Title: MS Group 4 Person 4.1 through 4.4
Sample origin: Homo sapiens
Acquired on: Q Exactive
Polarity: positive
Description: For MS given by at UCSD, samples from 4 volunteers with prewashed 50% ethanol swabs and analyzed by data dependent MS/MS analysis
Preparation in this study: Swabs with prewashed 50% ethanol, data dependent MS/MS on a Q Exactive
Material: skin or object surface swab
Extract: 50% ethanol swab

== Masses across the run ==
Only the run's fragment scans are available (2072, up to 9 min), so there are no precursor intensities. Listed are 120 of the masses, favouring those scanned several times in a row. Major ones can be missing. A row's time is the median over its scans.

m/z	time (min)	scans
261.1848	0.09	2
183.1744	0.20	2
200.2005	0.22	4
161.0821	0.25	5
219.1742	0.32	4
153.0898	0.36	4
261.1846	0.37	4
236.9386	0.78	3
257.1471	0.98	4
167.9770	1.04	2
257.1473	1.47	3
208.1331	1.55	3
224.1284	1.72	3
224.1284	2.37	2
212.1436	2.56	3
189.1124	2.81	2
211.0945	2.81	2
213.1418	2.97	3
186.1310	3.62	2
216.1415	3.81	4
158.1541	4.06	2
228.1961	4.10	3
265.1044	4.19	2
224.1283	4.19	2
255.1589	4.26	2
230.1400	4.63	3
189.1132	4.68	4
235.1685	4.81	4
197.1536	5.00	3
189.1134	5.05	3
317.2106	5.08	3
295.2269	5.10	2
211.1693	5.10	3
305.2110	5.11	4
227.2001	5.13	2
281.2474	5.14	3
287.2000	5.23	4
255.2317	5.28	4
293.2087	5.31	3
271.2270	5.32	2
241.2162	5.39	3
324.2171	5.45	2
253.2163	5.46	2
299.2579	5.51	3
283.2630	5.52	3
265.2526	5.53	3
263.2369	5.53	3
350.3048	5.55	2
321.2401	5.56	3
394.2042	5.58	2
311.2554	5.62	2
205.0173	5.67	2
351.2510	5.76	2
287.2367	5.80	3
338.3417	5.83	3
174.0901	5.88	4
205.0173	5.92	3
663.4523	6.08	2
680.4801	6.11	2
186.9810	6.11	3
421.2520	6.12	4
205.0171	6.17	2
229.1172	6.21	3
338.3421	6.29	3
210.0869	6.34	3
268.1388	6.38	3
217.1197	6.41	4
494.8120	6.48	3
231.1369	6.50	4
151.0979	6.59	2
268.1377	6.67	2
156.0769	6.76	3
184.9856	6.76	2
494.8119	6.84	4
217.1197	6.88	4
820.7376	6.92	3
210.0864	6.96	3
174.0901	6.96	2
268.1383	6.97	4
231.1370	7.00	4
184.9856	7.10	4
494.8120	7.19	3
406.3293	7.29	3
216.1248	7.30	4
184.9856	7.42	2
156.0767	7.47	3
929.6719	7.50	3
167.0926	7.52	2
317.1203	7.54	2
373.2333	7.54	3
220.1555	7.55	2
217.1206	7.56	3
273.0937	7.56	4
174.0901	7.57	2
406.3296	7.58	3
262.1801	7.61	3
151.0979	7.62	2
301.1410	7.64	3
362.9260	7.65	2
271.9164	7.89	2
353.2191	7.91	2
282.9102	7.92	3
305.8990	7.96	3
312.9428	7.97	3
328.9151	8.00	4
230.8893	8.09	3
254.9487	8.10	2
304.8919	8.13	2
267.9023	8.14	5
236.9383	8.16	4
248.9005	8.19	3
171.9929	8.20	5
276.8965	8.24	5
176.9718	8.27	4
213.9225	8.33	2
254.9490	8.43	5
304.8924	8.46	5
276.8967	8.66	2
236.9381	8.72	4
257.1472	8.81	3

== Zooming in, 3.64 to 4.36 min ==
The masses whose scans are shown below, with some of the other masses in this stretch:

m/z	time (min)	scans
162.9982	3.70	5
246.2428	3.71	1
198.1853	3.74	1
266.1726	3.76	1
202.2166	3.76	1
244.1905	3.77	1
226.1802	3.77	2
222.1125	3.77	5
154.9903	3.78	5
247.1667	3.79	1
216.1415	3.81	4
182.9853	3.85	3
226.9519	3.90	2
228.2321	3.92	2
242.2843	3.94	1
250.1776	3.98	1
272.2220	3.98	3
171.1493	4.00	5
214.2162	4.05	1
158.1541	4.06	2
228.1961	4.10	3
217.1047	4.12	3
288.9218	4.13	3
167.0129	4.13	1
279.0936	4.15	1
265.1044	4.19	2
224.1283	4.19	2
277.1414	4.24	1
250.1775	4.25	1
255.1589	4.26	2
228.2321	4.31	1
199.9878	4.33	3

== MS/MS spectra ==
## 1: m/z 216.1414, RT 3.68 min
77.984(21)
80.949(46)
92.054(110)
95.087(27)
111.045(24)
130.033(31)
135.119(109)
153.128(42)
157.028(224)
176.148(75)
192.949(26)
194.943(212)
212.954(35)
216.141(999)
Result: Small ions: 153.128 C10H17O+.

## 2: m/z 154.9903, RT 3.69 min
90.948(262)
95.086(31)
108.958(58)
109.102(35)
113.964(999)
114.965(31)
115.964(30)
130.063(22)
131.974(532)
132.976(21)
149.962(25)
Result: Likely inorganic or metal-containing ion.

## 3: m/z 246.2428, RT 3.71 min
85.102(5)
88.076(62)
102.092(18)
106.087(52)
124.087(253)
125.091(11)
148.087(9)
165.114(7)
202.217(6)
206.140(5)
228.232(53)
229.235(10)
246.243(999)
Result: The ion is C14H32NO2+.

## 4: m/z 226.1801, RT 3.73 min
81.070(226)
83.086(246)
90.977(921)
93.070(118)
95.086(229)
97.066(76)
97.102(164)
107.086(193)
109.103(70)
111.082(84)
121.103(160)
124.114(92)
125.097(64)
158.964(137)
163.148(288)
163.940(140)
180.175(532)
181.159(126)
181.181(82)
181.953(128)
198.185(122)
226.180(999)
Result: Best ion formula, uncertain: C13H24NO2+.

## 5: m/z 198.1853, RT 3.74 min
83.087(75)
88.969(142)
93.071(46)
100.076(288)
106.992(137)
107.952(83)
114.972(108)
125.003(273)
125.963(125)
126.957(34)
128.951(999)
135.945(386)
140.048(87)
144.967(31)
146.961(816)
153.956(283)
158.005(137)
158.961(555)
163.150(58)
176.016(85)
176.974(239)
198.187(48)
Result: Best ion formula, uncertain: C12H24NO+. A better scan would help confirm this. Much of the strong signal is not assigned to this ion.

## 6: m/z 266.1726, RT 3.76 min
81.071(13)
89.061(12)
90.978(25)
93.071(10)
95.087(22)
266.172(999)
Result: The ion is C13H25NNaO3+. Another ion of the same compound would help confirm this.

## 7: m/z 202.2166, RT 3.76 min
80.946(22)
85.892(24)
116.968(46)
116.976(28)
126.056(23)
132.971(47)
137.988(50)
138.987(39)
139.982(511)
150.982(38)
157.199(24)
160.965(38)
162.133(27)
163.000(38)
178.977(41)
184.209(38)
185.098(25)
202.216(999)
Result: Best ion formula, uncertain: C12H28NO+. A better scan would help confirm this.

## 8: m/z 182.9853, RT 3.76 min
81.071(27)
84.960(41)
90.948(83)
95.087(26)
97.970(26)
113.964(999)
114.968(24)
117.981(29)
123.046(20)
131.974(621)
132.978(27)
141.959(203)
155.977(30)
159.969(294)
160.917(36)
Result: Likely inorganic or metal-containing ion.

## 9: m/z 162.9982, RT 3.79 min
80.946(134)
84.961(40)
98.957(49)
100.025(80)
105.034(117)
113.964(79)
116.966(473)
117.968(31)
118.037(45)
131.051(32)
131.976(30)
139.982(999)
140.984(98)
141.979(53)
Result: Likely inorganic or metal-containing ion.

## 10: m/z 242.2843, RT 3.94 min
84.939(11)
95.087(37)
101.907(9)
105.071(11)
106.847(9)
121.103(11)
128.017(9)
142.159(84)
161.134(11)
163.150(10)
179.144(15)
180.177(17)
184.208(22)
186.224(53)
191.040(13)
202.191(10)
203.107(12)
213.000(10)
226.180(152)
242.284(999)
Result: The ion is C16H36N+.

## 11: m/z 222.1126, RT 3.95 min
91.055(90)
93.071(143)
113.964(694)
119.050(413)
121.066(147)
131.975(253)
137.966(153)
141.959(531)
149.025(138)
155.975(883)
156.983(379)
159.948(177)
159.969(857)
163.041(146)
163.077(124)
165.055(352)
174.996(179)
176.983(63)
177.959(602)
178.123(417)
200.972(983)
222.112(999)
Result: Best ion formula, uncertain: C12H16NO3+. This spectrum alone may not be enough to confirm it. Much of the strong signal is not assigned to this ion.

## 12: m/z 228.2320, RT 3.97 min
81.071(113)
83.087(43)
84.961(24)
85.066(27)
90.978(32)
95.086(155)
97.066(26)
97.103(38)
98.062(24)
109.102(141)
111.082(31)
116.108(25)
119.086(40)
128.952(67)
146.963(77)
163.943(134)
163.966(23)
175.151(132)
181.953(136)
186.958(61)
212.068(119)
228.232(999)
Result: The ion is C14H30NO+. A better scan would help confirm this.

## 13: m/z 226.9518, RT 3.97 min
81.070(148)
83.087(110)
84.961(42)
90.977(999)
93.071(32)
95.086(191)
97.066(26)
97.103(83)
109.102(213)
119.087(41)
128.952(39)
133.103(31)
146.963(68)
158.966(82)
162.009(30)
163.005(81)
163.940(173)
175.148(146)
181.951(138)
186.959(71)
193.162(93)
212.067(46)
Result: Likely salt cluster ion. A better scan would help confirm this.

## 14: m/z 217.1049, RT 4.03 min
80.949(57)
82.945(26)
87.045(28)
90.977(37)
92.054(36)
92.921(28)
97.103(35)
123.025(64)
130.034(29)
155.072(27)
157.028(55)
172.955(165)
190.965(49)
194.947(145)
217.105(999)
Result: Likely inorganic or metal-containing ion.

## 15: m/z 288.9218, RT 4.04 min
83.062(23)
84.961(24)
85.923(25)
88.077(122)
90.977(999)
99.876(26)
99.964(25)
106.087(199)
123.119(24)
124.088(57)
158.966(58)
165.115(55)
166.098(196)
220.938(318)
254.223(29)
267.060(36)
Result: Likely inorganic or metal-containing ion.

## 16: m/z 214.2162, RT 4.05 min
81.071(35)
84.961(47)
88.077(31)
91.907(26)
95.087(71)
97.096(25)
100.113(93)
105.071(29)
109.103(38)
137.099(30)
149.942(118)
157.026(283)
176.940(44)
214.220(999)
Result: Small ions: 100.113 C6H14N+.

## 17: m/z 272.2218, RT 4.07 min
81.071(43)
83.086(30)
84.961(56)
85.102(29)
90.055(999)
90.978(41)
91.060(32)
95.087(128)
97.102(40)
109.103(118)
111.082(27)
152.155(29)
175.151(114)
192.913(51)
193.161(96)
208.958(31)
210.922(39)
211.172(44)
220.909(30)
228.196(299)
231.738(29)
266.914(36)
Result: Tentatively 2-(dodecanoylamino)propanoic acid, CCCCCCCCCCCC(=O)NC(C)C(=O)O or a related isomer (C15H29NO3, [M+H]+). Likely class: Carboxylic acids and derivatives. A better scan would help confirm this.

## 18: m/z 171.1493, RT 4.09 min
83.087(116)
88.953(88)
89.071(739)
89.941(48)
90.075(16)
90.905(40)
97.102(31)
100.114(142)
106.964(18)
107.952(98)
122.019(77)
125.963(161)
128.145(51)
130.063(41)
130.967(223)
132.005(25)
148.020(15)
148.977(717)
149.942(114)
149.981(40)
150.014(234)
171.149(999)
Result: The ion is C9H19N2O+. A better scan would help confirm this.

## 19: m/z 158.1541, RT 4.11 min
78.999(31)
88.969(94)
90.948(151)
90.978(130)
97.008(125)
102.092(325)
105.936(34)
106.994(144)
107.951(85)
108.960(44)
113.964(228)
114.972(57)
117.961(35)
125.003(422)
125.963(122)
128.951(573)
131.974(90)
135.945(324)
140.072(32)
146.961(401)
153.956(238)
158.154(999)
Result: Best ion formula, uncertain: C9H20NO+. Much of the strong signal is not assigned to this ion.

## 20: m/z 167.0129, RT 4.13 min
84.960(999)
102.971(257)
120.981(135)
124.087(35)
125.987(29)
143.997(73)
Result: Likely inorganic or metal-containing ion.

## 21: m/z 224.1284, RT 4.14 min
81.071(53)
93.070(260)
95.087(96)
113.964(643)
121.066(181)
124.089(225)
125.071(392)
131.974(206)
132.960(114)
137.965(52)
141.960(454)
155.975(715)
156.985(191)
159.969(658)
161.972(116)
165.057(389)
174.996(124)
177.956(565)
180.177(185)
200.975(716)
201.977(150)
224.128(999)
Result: Best ion formula, uncertain: C12H18NO3+. This spectrum alone may not be enough to confirm it. Much of the strong signal is not assigned to this ion.

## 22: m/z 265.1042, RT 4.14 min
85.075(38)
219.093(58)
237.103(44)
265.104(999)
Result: Best ion formula, uncertain: C12H18NaO5+. A better scan would help confirm this.

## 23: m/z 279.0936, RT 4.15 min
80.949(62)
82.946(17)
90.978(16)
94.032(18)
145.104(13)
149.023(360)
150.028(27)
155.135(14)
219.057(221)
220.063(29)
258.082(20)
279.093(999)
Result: Best ion formula, uncertain: C18H16OP+. A better scan would help confirm this.

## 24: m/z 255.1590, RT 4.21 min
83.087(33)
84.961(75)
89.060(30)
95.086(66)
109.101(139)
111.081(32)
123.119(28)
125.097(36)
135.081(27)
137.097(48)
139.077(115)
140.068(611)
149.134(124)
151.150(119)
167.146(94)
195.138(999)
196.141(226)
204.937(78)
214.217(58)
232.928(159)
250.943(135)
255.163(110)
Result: C14H23O4+; most likely C14H22O4 as [M+H]+. No structure assigned. Much of the strong signal is not assigned to this ion.

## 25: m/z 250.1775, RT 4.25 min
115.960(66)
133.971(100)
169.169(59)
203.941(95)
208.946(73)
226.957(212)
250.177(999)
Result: The ion is C13H25NNaO2+. Another ion of the same compound would help confirm this.

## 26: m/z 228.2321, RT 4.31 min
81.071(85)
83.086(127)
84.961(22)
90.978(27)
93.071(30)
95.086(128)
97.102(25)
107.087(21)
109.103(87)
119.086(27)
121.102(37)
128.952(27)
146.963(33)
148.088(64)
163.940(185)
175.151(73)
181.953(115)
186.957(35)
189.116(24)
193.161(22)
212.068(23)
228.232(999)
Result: Best ion formula, uncertain: C14H30NO+. This spectrum alone may not be enough to confirm it.

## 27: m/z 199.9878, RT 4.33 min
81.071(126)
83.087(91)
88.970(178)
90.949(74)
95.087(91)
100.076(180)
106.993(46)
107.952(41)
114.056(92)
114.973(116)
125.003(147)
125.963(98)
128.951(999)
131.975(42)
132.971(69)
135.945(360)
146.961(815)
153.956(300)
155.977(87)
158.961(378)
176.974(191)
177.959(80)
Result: Likely inorganic or metal-containing ion.

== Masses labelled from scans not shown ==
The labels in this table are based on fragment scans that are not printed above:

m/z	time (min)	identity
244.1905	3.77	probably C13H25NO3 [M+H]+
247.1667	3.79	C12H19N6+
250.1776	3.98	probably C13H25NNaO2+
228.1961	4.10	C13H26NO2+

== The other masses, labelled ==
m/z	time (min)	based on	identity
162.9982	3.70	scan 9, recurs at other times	probably an inorganic or metal-containing ion (perhaps background, or a peak's tail)
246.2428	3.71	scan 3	probably C14H32NO2+
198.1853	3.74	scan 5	tentatively C12H24NO+ (the spectrum may be mixed)
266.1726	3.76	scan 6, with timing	probably [M+Na]+ of the molecule that gives 244.1905 (C13H25NO3)
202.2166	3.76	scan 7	tentatively C12H28NO+
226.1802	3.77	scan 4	tentatively C13H24NO2+
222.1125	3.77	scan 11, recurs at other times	tentatively C12H16NO3+ (the spectrum may be mixed) (perhaps background, or a peak's tail)
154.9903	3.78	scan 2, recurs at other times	probably an inorganic or metal-containing ion (perhaps background, or a peak's tail)
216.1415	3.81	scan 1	unknown
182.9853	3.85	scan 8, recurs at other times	probably an inorganic or metal-containing ion (perhaps background, or a peak's tail)
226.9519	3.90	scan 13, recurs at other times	probably a salt cluster ion (perhaps background, or a peak's tail)
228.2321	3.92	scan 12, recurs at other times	probably C14H30NO+ (perhaps background, or a peak's tail)
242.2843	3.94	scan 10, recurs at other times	probably C16H36N+ (perhaps background, or a peak's tail)
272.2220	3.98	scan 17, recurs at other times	tentatively 2-(dodecanoylamino)propanoic acid or an isomer, C15H29NO3 [M+H]+ (perhaps background, or a peak's tail)
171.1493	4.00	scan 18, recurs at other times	probably C9H19N2O+ (perhaps background, or a peak's tail)
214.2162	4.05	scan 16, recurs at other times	unknown (perhaps background, or a peak's tail)
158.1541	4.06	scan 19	tentatively C9H20NO+ (the spectrum may be mixed)
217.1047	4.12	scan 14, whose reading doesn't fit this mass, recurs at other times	unknown (perhaps background, or a peak's tail)
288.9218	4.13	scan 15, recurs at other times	probably an inorganic or metal-containing ion (perhaps background, or a peak's tail)
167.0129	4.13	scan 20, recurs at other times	probably an inorganic or metal-containing ion (perhaps background, or a peak's tail)
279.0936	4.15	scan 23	tentatively C18H16OP+
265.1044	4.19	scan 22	tentatively C12H18NaO5+
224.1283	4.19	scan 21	tentatively C12H18NO3+ (the spectrum may be mixed)
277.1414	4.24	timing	probably [M+Na]+ of the molecule that gives 255.1589 (C14H22O4)
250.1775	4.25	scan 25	probably C13H25NNaO2+
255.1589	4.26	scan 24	probably C14H22O4 [M+H]+ (the spectrum may be mixed)
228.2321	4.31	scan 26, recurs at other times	tentatively C14H30NO+ (perhaps background, or a peak's tail)
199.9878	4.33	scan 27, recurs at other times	probably an inorganic or metal-containing ion (perhaps background, or a peak's tail)

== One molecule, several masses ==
- At 3.77 min, 2 masses probably come from one molecule, C13H25NO3: 244.1905 [M+H]+ and 266.1726 [M+Na]+.
- At 4.26 min, 2 masses probably come from one molecule, C14H22O4: 255.1589 [M+H]+ and 277.1414 [M+Na]+.